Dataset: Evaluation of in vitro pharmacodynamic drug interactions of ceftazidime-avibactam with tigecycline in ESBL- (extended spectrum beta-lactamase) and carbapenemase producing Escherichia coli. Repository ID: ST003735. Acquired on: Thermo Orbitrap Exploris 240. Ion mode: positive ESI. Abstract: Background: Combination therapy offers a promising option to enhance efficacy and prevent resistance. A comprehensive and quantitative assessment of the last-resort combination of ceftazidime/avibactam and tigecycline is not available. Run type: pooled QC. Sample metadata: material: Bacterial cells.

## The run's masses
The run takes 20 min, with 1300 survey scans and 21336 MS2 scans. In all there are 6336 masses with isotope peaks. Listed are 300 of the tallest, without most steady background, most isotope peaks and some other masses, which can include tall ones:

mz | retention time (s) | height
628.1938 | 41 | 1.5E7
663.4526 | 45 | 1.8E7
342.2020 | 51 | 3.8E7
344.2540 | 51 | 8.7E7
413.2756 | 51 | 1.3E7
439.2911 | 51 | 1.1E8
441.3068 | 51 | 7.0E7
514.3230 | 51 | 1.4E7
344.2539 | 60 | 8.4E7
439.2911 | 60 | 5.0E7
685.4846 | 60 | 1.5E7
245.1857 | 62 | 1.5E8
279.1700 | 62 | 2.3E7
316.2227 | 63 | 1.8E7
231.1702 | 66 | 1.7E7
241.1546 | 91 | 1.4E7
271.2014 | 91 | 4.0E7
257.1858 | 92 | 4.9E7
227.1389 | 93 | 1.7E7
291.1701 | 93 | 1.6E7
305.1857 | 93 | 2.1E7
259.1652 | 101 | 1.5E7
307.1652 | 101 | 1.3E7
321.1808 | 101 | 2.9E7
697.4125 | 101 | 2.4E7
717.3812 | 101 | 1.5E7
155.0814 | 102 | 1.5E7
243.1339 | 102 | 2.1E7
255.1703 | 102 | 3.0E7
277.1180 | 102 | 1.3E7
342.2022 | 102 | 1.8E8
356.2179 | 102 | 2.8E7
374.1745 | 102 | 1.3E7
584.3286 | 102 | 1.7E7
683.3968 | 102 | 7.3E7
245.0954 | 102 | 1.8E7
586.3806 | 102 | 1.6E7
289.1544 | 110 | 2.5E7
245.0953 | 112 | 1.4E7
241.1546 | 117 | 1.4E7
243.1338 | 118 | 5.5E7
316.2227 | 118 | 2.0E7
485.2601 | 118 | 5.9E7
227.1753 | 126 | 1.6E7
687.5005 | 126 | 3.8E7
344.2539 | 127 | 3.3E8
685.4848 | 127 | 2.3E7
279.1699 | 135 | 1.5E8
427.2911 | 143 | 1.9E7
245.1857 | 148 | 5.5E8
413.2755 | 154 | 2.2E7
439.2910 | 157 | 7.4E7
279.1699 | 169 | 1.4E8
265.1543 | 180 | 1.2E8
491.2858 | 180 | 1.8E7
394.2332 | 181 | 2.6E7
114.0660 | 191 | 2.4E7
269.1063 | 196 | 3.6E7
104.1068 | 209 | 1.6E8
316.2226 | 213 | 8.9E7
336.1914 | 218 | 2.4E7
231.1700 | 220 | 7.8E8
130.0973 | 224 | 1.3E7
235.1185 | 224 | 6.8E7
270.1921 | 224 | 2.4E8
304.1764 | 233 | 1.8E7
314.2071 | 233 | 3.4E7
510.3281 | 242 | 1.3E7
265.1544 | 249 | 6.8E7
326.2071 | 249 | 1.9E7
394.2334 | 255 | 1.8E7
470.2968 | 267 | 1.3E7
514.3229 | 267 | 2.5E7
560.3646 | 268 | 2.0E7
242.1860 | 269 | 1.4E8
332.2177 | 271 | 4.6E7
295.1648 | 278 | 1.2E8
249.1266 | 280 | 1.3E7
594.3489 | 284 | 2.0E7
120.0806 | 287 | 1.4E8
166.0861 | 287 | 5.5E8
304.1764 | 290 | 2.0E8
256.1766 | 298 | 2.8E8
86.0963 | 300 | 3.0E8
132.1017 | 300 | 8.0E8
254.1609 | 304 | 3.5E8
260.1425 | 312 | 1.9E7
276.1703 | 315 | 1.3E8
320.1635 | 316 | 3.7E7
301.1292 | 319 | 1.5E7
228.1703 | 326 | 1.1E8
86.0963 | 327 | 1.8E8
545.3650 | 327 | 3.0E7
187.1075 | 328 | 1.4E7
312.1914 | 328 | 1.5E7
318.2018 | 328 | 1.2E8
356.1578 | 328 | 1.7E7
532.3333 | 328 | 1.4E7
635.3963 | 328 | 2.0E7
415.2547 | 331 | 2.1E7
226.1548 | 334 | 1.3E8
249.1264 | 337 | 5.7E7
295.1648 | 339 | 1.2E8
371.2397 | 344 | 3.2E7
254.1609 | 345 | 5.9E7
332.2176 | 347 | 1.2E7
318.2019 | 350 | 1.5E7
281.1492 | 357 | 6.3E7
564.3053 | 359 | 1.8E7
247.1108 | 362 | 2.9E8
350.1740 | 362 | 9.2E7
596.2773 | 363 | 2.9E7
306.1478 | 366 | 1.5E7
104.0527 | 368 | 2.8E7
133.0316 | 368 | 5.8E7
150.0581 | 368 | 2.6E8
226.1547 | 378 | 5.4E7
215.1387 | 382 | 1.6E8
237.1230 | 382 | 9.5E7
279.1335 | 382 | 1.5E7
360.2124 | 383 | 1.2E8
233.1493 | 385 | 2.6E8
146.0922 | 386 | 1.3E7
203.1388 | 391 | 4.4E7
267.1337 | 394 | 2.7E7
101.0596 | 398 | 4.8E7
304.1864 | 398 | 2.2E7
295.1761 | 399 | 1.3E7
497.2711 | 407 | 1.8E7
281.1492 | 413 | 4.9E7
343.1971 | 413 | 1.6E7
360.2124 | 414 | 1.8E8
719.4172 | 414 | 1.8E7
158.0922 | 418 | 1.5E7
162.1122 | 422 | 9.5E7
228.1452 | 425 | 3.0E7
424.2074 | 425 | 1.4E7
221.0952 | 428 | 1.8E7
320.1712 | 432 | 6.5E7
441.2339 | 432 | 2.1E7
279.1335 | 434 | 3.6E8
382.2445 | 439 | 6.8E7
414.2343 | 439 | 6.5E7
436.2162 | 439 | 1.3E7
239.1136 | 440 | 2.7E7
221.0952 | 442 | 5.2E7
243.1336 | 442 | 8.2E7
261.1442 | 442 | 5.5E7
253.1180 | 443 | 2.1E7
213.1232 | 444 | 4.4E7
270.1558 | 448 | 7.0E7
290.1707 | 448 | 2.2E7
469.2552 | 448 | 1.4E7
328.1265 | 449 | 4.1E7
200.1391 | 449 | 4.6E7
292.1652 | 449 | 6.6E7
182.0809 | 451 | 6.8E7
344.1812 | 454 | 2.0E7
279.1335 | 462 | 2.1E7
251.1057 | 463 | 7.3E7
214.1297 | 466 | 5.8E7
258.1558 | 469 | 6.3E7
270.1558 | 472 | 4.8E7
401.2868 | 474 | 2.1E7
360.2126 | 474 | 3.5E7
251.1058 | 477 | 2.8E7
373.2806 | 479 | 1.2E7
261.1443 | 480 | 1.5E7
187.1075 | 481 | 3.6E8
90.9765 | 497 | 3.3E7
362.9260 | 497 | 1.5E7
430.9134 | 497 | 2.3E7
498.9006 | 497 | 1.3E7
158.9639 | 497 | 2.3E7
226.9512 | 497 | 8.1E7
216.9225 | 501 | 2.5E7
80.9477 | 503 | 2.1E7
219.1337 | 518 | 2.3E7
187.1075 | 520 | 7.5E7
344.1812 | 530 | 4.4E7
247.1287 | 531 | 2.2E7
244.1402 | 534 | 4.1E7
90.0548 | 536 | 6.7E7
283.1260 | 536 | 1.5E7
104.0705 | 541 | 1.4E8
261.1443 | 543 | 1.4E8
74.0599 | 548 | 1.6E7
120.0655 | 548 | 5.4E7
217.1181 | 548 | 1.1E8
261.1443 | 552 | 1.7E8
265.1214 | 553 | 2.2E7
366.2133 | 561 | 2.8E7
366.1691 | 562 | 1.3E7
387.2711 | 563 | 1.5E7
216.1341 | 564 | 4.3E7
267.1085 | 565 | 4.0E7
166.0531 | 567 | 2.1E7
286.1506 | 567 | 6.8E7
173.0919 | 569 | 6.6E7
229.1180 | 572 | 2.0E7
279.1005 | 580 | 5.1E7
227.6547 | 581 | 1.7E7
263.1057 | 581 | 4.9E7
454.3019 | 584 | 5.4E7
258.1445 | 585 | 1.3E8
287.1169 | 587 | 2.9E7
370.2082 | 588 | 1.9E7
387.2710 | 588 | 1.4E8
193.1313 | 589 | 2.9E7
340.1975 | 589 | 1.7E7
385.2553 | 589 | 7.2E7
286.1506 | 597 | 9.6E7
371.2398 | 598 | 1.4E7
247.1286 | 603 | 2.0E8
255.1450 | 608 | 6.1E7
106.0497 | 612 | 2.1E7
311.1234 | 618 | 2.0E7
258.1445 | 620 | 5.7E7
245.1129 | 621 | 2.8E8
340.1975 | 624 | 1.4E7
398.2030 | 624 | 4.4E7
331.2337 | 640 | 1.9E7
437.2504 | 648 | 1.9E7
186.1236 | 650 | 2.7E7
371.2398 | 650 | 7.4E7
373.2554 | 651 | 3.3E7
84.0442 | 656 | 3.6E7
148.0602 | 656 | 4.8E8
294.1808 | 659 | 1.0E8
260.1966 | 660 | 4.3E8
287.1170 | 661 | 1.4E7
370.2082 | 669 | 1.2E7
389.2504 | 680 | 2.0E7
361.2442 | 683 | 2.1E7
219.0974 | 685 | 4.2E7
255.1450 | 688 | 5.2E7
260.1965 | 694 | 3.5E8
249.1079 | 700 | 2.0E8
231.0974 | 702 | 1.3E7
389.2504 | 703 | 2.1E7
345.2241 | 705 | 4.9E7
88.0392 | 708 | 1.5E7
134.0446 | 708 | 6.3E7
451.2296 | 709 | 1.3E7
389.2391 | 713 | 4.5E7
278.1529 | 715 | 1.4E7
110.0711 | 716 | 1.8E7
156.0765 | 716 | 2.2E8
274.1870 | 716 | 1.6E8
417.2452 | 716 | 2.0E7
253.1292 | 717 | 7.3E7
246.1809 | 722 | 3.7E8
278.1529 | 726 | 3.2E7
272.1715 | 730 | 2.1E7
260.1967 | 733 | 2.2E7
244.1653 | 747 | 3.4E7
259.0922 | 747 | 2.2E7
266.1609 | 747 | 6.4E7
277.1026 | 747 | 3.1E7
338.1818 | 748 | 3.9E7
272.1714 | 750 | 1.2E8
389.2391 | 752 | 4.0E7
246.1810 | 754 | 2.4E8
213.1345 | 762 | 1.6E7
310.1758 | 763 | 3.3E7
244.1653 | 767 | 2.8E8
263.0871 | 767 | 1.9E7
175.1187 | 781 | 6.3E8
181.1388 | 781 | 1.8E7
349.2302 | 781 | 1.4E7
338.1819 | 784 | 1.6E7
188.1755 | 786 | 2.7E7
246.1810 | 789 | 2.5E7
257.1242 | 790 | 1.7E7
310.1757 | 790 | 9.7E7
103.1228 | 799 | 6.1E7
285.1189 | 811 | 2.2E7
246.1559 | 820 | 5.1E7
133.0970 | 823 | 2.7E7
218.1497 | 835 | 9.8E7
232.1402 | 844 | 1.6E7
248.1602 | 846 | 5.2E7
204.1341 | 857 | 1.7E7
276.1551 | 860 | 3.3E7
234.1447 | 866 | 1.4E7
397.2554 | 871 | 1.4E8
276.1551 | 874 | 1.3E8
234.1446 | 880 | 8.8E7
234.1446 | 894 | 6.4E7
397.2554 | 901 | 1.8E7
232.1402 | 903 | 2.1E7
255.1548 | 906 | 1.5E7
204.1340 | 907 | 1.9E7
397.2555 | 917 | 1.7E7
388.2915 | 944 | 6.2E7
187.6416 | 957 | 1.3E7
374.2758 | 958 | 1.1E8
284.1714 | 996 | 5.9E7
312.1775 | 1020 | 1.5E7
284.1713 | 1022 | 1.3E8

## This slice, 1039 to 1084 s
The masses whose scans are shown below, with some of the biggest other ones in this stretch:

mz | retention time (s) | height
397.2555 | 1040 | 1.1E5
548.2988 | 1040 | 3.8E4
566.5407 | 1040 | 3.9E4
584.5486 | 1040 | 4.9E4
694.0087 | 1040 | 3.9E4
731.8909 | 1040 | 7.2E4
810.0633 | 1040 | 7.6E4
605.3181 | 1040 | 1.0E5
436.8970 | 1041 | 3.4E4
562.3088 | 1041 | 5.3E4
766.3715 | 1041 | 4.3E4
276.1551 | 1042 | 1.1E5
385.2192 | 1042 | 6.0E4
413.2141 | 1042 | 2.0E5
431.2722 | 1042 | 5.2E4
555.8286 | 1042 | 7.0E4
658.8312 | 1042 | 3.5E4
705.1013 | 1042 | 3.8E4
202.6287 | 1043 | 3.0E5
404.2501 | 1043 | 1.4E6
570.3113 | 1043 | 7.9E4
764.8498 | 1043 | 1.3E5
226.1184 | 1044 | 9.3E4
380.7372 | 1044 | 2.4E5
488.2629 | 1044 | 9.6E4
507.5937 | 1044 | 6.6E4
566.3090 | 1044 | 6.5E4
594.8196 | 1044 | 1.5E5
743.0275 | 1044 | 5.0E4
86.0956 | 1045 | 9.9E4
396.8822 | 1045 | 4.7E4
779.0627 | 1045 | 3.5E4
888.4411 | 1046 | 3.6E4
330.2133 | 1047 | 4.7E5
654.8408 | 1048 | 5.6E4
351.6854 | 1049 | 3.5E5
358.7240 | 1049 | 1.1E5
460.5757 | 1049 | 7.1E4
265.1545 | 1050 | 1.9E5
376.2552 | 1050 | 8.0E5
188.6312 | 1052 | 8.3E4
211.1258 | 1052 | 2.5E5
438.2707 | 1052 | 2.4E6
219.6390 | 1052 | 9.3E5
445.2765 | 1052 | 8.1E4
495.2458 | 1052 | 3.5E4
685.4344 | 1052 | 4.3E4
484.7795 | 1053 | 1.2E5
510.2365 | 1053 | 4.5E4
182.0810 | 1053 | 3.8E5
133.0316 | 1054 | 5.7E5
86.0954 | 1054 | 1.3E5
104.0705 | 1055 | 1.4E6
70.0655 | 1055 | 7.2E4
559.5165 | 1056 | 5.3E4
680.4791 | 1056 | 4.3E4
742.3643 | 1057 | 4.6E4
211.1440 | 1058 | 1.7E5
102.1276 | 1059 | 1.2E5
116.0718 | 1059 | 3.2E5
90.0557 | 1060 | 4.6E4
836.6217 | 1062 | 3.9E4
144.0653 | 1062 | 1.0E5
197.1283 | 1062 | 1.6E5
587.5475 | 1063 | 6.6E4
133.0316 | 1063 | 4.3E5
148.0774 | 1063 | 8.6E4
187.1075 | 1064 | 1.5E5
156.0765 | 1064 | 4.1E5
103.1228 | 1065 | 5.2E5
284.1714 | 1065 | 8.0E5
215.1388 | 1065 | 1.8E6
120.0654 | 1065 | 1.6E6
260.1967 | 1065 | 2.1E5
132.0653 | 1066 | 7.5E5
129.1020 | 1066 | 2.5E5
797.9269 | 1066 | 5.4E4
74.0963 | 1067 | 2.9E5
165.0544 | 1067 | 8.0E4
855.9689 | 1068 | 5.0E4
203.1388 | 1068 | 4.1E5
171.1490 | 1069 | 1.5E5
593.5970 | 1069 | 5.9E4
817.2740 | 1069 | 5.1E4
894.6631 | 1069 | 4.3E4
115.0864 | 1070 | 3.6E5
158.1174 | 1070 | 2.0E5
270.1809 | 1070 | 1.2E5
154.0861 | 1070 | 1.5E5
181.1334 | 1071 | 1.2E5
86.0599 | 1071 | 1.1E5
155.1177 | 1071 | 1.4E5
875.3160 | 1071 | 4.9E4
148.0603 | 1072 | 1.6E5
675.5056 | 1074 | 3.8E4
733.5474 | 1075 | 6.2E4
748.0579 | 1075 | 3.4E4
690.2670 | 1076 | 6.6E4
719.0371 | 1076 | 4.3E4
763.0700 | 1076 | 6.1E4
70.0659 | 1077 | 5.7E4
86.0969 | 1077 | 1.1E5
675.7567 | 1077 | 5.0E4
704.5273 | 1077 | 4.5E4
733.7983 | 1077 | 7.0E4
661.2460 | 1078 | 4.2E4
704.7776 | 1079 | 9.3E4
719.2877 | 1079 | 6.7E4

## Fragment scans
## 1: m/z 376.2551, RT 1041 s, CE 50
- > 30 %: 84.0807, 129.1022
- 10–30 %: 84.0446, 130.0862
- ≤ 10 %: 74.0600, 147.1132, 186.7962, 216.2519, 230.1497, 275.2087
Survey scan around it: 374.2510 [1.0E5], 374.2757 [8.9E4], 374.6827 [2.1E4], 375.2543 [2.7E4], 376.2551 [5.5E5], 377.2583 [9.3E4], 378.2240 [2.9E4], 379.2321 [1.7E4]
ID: Ion C16H34N5O5+, likely [M+H]+ of C16H33N5O5; structure open. Class: Polypeptides.
Structure candidates for C16H33N5O5 [M+H]+, most likely first: lysylthreonyllysine, CC(O)C(NC(=O)C(N)CCCCN)C(=O)NC(CCCCN)C(=O)O: 0.21; threonyllysyllysine, CC(O)C(N)C(=O)NC(CCCCN)C(=O)NC(CCCCN)C(=O)O: 0.06; none of these: 0.73
Peak assignments: 230.1497 C10H20N3O3+ loss of C6H14N2O2; 147.1132 C6H15N2O2+; 130.0862 C6H12NO2+; 129.1022 C6H13N2O+; 84.0807 C5H10N+; 84.0446 C4H6NO+; 74.0600 C3H8NO+

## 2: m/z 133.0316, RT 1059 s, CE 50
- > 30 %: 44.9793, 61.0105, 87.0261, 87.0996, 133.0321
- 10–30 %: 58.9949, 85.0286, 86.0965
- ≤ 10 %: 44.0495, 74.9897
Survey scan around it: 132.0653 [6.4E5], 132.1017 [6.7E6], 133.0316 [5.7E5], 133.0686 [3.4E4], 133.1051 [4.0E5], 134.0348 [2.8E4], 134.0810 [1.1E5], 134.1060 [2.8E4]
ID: Neutral losses: CH2O2 to 87.0261, CH4S to 85.0286. Fragments with one fitting formula: 85.0286 C4H5O2+.

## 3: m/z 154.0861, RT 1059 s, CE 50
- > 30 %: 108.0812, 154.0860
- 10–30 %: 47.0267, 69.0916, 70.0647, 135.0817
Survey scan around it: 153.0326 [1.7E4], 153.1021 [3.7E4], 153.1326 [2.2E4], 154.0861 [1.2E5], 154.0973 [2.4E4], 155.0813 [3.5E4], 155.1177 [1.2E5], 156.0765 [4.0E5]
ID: Ion C8H12NO2+, likely [M+H]+ of C8H11NO2; structure open.
Peak assignments: 154.0860 precursor; 108.0812 C7H10N+ loss of CH2O2; 70.0647 C4H8N+ loss of C4H4O2

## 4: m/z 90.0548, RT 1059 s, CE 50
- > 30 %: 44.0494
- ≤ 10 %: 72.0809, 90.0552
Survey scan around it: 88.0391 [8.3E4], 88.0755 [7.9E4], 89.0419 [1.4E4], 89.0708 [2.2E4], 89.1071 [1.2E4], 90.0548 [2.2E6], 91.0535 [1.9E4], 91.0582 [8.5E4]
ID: Ion C3H8NO2+, likely [M+H]+ of C3H7NO2; structure open.
Structure candidates for C3H7NO2 [M+H]+, most likely first: Alanine, CC(N)C(=O)O: 0.34; beta-Alanine, NCCC(=O)O: 0.04; Sarcosine, CNCC(=O)O: 0.04; none of these: 0.58
Peak assignments: 90.0552 precursor; 44.0494 C2H6N+ loss of CH2O2

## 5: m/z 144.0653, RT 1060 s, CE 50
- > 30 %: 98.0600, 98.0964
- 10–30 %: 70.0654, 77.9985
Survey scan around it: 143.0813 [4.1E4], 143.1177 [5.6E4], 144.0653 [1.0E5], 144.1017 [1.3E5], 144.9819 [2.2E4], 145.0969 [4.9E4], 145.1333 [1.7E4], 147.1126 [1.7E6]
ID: Ion formula C6H10NO3+; adduct and structure open. Much of the strong signal is not assigned to this ion. The spectrum may be mixed.

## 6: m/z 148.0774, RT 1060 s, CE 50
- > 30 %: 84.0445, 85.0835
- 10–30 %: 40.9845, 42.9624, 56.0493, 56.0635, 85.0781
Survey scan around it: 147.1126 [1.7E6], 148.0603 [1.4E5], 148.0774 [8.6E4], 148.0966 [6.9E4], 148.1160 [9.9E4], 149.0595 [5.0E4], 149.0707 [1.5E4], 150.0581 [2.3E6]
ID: Fragments with one fitting formula: 56.0493 C3H6N+. The spectrum may be mixed.

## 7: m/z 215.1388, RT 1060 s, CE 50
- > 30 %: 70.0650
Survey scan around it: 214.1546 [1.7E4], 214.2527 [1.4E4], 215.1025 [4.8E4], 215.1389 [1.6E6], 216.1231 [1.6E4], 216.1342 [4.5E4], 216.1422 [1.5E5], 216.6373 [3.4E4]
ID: Likely H-Pro-Val-OH, CC(C)C(NC(=O)C1CCCN1)C(=O)O or a close isomer (C10H18N2O3, [M+H]+). Class: Carboxylic acids and derivatives.
Peak assignments: 70.0650 C4H8N+ loss of C6H11NO3

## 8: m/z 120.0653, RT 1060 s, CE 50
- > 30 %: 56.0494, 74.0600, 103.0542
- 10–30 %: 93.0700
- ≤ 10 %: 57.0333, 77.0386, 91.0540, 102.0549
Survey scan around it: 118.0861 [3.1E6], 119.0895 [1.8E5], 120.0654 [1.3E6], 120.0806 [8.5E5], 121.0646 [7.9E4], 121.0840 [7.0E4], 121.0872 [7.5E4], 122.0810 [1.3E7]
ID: Ion formula C4H10NO3+; adduct and structure open.

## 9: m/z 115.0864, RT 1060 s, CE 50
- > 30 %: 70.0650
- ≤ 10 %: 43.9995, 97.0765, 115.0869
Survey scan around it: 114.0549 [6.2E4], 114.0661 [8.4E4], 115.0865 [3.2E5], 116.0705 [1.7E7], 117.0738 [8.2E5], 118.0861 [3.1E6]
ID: Ion formula C5H11N2O+; adduct and structure open. Class: Carboxylic acids and derivatives.
Peak assignments: 115.0869 precursor; 70.0650 C4H8N+ loss of CH3NO

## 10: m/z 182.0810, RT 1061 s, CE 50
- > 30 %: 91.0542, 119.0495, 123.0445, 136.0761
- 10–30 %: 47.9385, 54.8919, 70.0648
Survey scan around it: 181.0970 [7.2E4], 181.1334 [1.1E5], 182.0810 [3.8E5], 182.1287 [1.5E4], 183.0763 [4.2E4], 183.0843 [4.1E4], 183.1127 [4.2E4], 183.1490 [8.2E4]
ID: Likely Tyrosine, NC(Cc1ccc(O)cc1)C(=O)O (C9H11NO3, [M+H]+). Class: Carboxylic acids and derivatives.
Structure candidates for C9H11NO3 [M+H]+, most likely first: Tyrosine, NC(Cc1ccc(O)cc1)C(=O)O: 0.89; none of these: 0.11
Peak assignments: 136.0761 C8H10NO+ tyrosine immonium; 123.0445 C7H7O2+ loss of C2H5NO; 119.0495 C8H7O+ loss of CH5NO2; 91.0542 C7H7+ benzyl/tropylium; 70.0648 C4H8N+ loss of C5H4O3

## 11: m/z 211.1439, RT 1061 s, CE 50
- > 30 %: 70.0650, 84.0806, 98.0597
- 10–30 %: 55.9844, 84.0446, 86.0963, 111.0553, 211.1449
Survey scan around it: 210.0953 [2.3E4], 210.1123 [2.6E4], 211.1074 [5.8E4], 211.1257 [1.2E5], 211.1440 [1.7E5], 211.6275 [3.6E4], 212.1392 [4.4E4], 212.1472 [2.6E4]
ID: Ion C11H19N2O2+, likely [M+H]+ of C11H18N2O2; structure open. The spectrum may be mixed.
Peak assignments: 211.1449 precursor; 111.0553 C5H7N2O+ loss of C6H12O; 98.0597 C5H8NO+ loss of C6H11NO; 86.0963 C5H12N+ loss of C6H7NO2; 84.0806 C5H10N+ loss of C6H9NO2; 84.0446 C4H6NO+ loss of C7H13NO; 70.0650 C4H8N+ loss of C7H11NO2

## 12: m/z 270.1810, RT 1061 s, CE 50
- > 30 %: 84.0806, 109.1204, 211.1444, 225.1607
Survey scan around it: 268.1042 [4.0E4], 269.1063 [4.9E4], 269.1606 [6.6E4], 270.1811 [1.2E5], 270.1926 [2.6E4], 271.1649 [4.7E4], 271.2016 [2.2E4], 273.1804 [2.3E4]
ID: Best ion formula, uncertain: C13H24N3O3+.
Peak assignments: 211.1444 C11H19N2O2+ loss of C2H5NO; 84.0806 C5H10N+ loss of C8H14N2O3

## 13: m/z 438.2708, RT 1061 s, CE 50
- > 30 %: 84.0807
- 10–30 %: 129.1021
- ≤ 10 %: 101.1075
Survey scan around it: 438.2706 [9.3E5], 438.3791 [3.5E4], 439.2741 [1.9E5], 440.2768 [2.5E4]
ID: Ion C21H36N5O5+, likely [M+H]+ of C21H35N5O5; structure open.
Structure candidates for C21H35N5O5 [M+H]+, most likely first: Lysyl-tyrosyl-lysine acetate, NCCCCC(N)C(=O)NC(Cc1ccc(O)cc1)C(=O)NC(CCCCN)C(=O)O: 0.28; Lys-Lys-Tyr, NCCCCC(N)C(=O)NC(CCCCN)C(=O)NC(Cc1ccc(O)cc1)C(=O)O: 0.24; none of these: 0.48
Peak assignments: 129.1021 C6H13N2O+; 101.1075 C5H13N2+; 84.0807 C5H10N+

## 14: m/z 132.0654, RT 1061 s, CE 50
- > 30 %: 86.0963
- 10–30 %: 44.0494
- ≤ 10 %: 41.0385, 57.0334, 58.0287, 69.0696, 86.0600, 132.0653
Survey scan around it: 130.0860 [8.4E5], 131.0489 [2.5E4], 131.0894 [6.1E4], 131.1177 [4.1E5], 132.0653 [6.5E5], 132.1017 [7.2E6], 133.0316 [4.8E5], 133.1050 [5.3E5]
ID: Ion formula C5H10NO3+; adduct and structure open. Much of the strong signal is not assigned to this ion. The spectrum may be mixed.

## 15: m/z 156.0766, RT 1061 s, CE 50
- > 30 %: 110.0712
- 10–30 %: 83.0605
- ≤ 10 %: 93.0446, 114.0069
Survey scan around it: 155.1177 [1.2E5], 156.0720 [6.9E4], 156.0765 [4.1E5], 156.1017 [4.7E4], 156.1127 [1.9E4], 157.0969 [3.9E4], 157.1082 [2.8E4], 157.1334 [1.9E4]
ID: Likely histidine, NC(Cc1c[nH]cn1)C(=O)O (C6H9N3O2, [M+H]+). Class: Carboxylic acids and derivatives.
Structure candidates for C6H9N3O2 [M+H]+, most likely first: histidine, NC(Cc1c[nH]cn1)C(=O)O: 0.78; none of these: 0.22
Peak assignments: 110.0712 C5H8N3+ histidine immonium; 93.0446 C5H5N2+ loss of CH5NO2; 83.0605 C4H7N2+ (*Cc1c[nH]cn1)

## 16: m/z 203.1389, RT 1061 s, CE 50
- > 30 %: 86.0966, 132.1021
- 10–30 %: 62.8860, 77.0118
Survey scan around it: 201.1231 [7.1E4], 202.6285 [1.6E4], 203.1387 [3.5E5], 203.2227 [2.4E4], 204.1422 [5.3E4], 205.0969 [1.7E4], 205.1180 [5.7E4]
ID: Ion C9H19N2O3+, likely [M+H]+ of C9H18N2O3; structure open. Class: Carboxylic acids and derivatives.
Peak assignments: 132.1021 C6H14NO2+ loss of C3H5NO; 86.0966 C5H12N+ loss of C4H7NO3

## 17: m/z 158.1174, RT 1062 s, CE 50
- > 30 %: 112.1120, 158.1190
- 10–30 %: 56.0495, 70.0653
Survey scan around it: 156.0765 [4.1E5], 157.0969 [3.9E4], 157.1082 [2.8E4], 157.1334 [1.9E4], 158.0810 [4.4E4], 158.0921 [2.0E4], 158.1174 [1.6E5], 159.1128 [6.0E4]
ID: Ion C8H16NO2+, likely [M+H]+ of C8H15NO2; structure open. Class: Carboxylic acids and derivatives.
Peak assignments: 158.1190 precursor; 112.1120 C7H14N+ loss of CH2O2; 70.0653 C4H8N+ loss of C4H8O2; 56.0495 C3H6N+ loss of C5H10O2

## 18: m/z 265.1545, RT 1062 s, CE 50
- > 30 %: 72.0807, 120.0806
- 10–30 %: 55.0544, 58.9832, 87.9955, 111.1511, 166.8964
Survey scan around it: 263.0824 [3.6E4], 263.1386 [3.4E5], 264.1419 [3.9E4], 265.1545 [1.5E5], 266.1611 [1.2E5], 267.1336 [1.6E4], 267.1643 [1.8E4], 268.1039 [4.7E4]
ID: Likely Phenylalanylvaline, CC(C)C(NC(=O)C(N)Cc1ccccc1)C(=O)O or a close isomer (C14H20N2O3, [M+H]+). Class: Carboxylic acids and derivatives.
Peak assignments: 120.0806 C8H10N+ loss of C6H11NO3; 72.0807 C4H10N+ loss of C10H11NO3; 55.0544 C4H7+

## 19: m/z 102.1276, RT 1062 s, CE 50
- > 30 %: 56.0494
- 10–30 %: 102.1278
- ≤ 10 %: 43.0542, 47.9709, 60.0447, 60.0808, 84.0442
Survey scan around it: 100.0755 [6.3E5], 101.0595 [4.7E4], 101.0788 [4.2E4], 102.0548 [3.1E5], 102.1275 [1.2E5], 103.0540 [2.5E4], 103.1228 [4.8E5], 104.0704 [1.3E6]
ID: Ion formula C6H16N+; adduct and structure open. The spectrum may be mixed.

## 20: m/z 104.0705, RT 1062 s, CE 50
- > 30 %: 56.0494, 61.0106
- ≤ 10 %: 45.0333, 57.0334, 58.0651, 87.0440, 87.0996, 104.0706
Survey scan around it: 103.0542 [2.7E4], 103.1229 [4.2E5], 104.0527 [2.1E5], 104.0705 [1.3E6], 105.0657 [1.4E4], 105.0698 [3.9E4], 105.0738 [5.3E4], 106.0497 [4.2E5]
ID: Ion C4H10NO2+, likely [M+H]+ of C4H9NO2; structure open.
Structure candidates for C4H9NO2 [M+H]+, most likely first: (3-aminooxetan-3-yl)methanol, NC1(CO)COC1: 0.11; none of these: 0.89
Peak assignments: 104.0706 precursor; 87.0440 C4H7O2+ loss of NH3; 58.0651 C3H8N+ loss of CH2O2; 57.0334 C3H5O+ loss of CH5NO; 56.0494 C3H6N+ loss of CH4O2; 45.0333 C2H5O+ loss of C2H5NO

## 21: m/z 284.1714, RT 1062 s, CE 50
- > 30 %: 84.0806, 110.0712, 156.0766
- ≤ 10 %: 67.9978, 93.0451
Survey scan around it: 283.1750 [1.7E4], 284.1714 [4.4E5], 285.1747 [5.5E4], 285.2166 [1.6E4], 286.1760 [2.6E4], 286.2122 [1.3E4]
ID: Likely lysylhistidine, NCCCCC(N)C(=O)NC(Cc1cnc[nH]1)C(=O)O or a close isomer (C12H21N5O3, [M+H]+). Class: Carboxylic acids and derivatives.
Peak assignments: 156.0766 C6H10N3O2+ loss of C6H12N2O; 110.0712 C5H8N3+ loss of C7H14N2O3; 93.0451 C5H5N2+ loss of C7H17N3O3; 84.0806 C5H10N+

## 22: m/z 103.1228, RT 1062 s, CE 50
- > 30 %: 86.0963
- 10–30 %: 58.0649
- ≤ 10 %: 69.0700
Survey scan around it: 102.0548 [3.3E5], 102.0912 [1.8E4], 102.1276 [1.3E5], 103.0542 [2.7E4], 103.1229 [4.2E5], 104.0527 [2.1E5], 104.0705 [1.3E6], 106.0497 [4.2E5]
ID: Likely Cadaverine, NCCCCCN (C5H14N2, [M+H]+). Class: Organonitrogen compounds.
Structure candidates for C5H14N2 [M+H]+, most likely first: Cadaverine, NCCCCCN: 0.75; none of these: 0.25
Peak assignments: 86.0963 C5H12N+ loss of NH3; 58.0649 C3H8N+ loss of C2H7N

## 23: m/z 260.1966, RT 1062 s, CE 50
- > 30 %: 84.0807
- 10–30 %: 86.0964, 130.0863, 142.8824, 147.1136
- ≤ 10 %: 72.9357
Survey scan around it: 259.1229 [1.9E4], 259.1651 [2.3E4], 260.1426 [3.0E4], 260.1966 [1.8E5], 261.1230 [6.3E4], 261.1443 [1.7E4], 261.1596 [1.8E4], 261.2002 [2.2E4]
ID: [M+H]+ of C12H25N3O3; a weak lead is H-Lys-Leu-OH, CC(C)CC(NC(=O)C(N)CCCCN)C(=O)O or something close to it. Class: Carboxylic acids and derivatives.
Peak assignments: 147.1136 C6H15N2O2+ loss of C6H11NO; 130.0863 C6H12NO2+ loss of C6H14N2O; 86.0964 C5H12N+ loss of C7H14N2O3; 84.0807 C5H10N+ loss of C7H16N2O3

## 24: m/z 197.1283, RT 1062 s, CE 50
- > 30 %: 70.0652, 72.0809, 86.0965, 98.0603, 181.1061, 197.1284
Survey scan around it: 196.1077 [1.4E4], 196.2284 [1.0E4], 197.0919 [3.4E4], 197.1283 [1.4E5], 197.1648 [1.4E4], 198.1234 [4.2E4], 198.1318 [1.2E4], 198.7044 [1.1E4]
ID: Ion C10H17N2O2+, likely [M+H]+ of C10H16N2O2; structure open.
Structure candidates for C10H16N2O2 [M+H]+, most likely first: Akodionine, CC(C)C1NC(=O)N2C(=O)CCCC12: 0.12; 2-(pyrrolidine-1-carbonyl)pyrrolidine-1-carbaldehyde, O=CN1CCCC1C(=O)N1CCCC1: 0.04; none of these: 0.84
Peak assignments: 197.1284 precursor; 98.0603 C5H8NO+ loss of C5H9NO; 86.0965 C5H12N+ loss of C5H5NO2; 72.0809 C4H10N+ loss of C6H7NO2; 70.0652 C4H8N+ loss of C6H9NO2

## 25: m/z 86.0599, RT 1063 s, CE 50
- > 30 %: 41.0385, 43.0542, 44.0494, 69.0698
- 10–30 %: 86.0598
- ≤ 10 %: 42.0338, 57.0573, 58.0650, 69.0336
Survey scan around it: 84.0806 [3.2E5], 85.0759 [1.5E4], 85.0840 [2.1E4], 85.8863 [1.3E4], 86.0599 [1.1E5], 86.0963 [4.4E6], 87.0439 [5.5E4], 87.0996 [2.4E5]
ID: Ion C4H8NO+, likely [M+H]+ of C4H7NO; structure open. The spectrum may be mixed.
Structure candidates for C4H7NO [M+H]+, most likely first: pyrrolidin-3-one, O=C1CCNC1: 0.10; 2-methylazetidin-3-one, CC1NCC1=O: 0.03; none of these: 0.87
Peak assignments: 86.0598 precursor; 58.0650 C3H8N+ loss of CO; 44.0494 C2H6N+ loss of C2H2O; 43.0542 C3H7+ loss of HNCO; 42.0338 C2H4N+ loss of C2H4O; 41.0385 C3H5+ loss of CH3NO

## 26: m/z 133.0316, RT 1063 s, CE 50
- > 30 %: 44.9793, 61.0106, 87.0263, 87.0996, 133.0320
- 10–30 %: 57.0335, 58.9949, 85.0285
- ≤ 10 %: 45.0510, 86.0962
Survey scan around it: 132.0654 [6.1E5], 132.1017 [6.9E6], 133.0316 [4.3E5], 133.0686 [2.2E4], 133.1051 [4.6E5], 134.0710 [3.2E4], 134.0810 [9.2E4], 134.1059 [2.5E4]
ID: Ion C5H9O2S+, likely [M+H]+ of C5H8O2S; structure open. The spectrum may be mixed.
Structure candidates for C5H8O2S [M+H]+, most likely first: 3-methylsulfanyloxolan-2-one, CSC1CCOC1=O: 0.19; none of these: 0.81
Peak assignments: 133.0320 precursor; 87.0263 C4H7S+ loss of CH2O2; 85.0285 C4H5O2+ loss of CH4S; 61.0106 C2H5S+ loss of C3H4O2; 58.9949 C2H3S+ loss of C3H6O2; 57.0335 C3H5O+ loss of C2H4OS; 44.9793 CHS+ loss of C4H8O2

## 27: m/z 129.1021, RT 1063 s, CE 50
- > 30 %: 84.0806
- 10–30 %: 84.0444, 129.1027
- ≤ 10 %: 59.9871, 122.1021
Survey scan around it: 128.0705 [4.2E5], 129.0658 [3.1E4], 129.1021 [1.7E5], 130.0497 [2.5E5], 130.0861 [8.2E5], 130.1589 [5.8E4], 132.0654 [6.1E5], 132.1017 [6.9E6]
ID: Ion formula C6H13N2O+; adduct and structure open. Class: Carboxylic acids and derivatives. May be an in-source fragment.
Peak assignments: 129.1027 precursor; 84.0806 C5H10N+ loss of CH3NO; 84.0444 C4H6NO+ loss of C2H7N

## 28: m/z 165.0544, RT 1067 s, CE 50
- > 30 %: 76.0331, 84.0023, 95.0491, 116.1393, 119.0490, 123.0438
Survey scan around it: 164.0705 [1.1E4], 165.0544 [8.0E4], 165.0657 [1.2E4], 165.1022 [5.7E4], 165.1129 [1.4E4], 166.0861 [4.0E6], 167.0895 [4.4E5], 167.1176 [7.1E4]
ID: Ion formula C9H9O3+; adduct and structure open.
Peak assignments: 123.0438 C7H7O2+ loss of C2H2O; 119.0490 C8H7O+ loss of CH2O2; 95.0491 C6H7O+ loss of C3H2O2

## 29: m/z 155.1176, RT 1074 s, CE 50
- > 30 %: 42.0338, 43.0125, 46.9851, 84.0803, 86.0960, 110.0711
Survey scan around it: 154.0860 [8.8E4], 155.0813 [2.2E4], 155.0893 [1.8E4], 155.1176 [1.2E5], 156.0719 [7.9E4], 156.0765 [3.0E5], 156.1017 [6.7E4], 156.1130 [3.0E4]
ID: Ion formula C8H15N2O+; adduct and structure open.
Peak assignments: 86.0960 C5H12N+ loss of C3H3NO; 84.0803 C5H10N+ loss of C3H5NO; 42.0338 C2H4N+ loss of C6H11NO

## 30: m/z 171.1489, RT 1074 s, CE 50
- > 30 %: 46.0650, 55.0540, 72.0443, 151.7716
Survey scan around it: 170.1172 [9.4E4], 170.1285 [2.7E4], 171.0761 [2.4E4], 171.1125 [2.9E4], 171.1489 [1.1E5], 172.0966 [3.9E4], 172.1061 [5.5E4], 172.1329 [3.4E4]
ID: Ion C9H19N2O+, likely [M+H]+ of C9H18N2O; structure open. Class: Organic carbonic acids and derivatives.
Structure candidates for C9H18N2O [M+H]+, most likely first: 3-Cyclohexyl-1,1-dimethylurea, CN(C)C(=O)NC1CCCCC1: 0.27; none of these: 0.73
Peak assignments: 72.0443 C3H6NO+ loss of C6H13N; 55.0540 C4H7+ loss of C5H12N2O; 46.0650 C2H8N+ loss of C7H11NO

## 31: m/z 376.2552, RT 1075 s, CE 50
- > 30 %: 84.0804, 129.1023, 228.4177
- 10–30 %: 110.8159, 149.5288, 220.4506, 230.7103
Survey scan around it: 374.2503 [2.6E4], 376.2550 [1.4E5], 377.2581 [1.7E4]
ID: Ion C16H34N5O5+, likely [M+H]+ of C16H33N5O5; structure open. Much of the strong signal is not assigned to this ion.

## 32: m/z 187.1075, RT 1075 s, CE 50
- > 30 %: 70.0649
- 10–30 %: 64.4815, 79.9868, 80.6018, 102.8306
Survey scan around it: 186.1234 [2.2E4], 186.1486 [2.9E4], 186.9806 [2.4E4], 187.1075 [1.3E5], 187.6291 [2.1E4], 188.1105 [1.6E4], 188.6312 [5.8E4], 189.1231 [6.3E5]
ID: Ion C8H15N2O3+, likely [M+H]+ of C8H14N2O3; structure open. This scan alone may not settle the call.
Structure candidates for C8H14N2O3 [M+H]+, most likely first: Alanyl-proline, CC(N)C(=O)N1CCCC1C(=O)O: 0.11; Methyl prolylglycinate, COC(=O)CNC(=O)C1CCCN1: 0.06; none of these: 0.83
Peak assignments: 70.0649 C4H8N+ loss of C4H7NO3

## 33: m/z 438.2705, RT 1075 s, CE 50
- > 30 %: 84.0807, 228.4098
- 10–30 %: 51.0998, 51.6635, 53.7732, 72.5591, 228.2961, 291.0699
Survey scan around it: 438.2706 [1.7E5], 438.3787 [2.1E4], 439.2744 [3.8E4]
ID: Ion formula C21H36N5O5+; adduct and structure open. This scan alone may not settle the call. Much of the strong signal is not assigned to this ion.

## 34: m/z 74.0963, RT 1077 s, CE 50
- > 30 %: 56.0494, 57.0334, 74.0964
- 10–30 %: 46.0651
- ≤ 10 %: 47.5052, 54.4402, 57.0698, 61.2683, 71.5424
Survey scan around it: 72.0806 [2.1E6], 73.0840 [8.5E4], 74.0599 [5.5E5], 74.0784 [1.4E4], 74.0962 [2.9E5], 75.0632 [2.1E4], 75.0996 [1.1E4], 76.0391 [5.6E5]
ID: Ion C4H12N+, likely [M+H]+ of C4H11N; structure open. The spectrum may be mixed.

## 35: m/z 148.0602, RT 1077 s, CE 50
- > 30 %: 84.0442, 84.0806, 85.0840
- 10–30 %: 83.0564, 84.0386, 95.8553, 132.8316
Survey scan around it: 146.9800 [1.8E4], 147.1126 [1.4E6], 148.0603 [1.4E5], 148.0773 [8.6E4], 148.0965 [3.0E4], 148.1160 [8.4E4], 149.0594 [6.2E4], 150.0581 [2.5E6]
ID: Likely glutamic acid, NC(CCC(=O)O)C(=O)O (C5H9NO4, [M+H]+). The spectrum may be mixed.

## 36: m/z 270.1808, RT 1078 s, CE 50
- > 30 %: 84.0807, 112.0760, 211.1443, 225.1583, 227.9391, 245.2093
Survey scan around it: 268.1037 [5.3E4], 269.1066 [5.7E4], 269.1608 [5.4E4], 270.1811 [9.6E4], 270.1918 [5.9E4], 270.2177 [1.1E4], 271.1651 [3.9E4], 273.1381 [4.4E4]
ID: Ion formula C13H24N3O3+; adduct and structure open. This scan alone may not settle the call.

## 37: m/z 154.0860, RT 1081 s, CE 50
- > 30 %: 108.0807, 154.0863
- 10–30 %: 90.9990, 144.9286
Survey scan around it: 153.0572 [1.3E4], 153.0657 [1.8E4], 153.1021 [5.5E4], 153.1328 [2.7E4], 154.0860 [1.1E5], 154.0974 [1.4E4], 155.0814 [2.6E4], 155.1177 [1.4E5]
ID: Ion C8H12NO2+, likely [M+H]+ of C8H11NO2; structure open.
Peak assignments: 154.0863 precursor; 108.0807 C7H10N+ loss of CH2O2

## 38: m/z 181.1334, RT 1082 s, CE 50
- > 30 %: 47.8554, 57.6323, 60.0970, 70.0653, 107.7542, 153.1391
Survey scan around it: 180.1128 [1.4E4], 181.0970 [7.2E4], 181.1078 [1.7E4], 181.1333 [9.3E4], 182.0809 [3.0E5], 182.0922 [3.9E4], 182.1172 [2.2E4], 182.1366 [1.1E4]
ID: Ion formula C10H17N2O+; adduct and structure open.

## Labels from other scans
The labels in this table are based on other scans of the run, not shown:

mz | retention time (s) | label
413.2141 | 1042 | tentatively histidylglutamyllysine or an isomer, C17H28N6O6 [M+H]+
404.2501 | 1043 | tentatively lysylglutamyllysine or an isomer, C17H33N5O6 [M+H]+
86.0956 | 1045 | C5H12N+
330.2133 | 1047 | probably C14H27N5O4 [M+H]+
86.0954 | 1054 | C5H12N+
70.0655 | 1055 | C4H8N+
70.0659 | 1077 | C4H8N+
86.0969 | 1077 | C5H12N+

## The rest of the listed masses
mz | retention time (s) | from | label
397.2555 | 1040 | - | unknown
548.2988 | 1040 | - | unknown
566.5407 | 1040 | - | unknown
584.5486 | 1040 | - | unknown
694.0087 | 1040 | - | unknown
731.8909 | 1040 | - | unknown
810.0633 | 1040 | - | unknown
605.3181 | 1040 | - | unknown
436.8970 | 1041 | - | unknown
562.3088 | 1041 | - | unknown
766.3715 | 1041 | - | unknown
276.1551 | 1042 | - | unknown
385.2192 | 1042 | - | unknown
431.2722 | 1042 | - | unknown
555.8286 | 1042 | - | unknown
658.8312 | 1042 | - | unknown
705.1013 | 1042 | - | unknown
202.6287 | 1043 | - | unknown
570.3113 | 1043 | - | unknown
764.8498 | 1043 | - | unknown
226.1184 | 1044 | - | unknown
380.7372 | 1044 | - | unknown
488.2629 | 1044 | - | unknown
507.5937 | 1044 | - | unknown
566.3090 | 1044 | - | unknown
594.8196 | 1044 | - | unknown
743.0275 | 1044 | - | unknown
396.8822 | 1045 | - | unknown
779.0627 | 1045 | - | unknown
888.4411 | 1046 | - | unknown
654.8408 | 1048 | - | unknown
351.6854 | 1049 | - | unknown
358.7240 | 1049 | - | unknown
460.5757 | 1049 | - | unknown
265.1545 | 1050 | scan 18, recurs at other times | likely Phenylalanylvaline or an isomer, C14H20N2O3 [M+H]+ (perhaps background, or a peak's tail)
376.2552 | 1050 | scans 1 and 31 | probably C16H33N5O5 [M+H]+
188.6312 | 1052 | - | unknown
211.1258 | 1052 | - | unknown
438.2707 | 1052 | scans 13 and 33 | probably C21H35N5O5 [M+H]+
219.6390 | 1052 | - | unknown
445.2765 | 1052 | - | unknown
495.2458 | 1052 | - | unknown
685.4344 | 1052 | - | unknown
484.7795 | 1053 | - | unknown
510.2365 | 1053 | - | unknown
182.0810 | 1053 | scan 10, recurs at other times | likely Tyrosine, C9H11NO3 [M+H]+ (perhaps background, or a peak's tail)
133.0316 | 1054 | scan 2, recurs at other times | unknown (perhaps background, or a peak's tail)
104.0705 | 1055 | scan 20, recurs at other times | probably C4H9NO2 [M+H]+ (perhaps background, or a peak's tail)
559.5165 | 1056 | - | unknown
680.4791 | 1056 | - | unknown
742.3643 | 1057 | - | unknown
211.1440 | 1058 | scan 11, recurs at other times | probably C11H18N2O2 [M+H]+ (the spectrum may be mixed) (perhaps background, or a peak's tail)
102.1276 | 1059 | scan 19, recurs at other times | probably C6H16N+ (the spectrum may be mixed) (perhaps background, or a peak's tail)
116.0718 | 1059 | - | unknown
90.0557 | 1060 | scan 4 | probably C3H7NO2 [M+H]+
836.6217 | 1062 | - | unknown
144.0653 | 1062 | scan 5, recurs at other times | probably C6H10NO3+ (the spectrum may be mixed) (perhaps background, or a peak's tail)
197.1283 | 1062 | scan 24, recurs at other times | probably C10H16N2O2 [M+H]+ (perhaps background, or a peak's tail)
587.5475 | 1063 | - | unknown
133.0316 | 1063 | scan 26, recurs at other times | probably C5H8O2S [M+H]+ (the spectrum may be mixed) (perhaps background, or a peak's tail)
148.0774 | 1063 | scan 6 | unknown
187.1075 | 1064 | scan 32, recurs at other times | probably C8H14N2O3 [M+H]+ (perhaps background, or a peak's tail)
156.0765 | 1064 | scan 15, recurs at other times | likely histidine, C6H9N3O2 [M+H]+ (perhaps background, or a peak's tail)
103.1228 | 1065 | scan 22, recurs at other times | likely Cadaverine, C5H14N2 [M+H]+ (perhaps background, or a peak's tail)
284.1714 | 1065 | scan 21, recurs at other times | likely lysylhistidine or an isomer, C12H21N5O3 [M+H]+ (perhaps background, or a peak's tail)
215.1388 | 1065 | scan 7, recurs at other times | likely H-Pro-Val-OH or an isomer, C10H18N2O3 [M+H]+ (perhaps background, or a peak's tail)
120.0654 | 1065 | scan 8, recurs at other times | probably C4H10NO3+ (perhaps background, or a peak's tail)
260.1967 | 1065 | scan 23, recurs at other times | tentatively H-Lys-Leu-OH or an isomer, C12H25N3O3 [M+H]+ (perhaps background, or a peak's tail)
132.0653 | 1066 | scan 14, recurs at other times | probably C5H10NO3+ (the spectrum may be mixed) (perhaps background, or a peak's tail)
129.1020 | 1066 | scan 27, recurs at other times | C6H13N2O+ (perhaps background, or a peak's tail)
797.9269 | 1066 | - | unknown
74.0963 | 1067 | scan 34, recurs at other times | probably C4H11N [M+H]+ (the spectrum may be mixed) (perhaps background, or a peak's tail)
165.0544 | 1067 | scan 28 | C9H9O3+
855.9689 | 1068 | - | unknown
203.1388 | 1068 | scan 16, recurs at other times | probably C9H18N2O3 [M+H]+ (perhaps background, or a peak's tail)
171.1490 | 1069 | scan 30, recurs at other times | probably C9H18N2O [M+H]+ (perhaps background, or a peak's tail)
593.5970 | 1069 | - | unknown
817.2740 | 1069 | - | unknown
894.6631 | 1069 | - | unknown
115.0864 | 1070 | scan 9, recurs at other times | C5H11N2O+ (perhaps background, or a peak's tail)
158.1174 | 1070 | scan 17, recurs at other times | probably C8H15NO2 [M+H]+ (perhaps background, or a peak's tail)
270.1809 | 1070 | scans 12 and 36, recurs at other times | tentatively C13H24N3O3+ (perhaps background, or a peak's tail)
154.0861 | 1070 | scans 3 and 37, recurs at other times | probably C8H11NO2 [M+H]+ (perhaps background, or a peak's tail)
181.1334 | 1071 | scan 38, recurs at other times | probably C10H17N2O+ (perhaps background, or a peak's tail)
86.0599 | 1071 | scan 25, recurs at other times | probably C4H7NO [M+H]+ (the spectrum may be mixed) (perhaps background, or a peak's tail)
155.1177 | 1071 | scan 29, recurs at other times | C8H15N2O+ (perhaps background, or a peak's tail)
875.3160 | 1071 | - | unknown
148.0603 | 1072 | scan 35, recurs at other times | likely glutamic acid, C5H9NO4 [M+H]+ (the spectrum may be mixed) (perhaps background, or a peak's tail)
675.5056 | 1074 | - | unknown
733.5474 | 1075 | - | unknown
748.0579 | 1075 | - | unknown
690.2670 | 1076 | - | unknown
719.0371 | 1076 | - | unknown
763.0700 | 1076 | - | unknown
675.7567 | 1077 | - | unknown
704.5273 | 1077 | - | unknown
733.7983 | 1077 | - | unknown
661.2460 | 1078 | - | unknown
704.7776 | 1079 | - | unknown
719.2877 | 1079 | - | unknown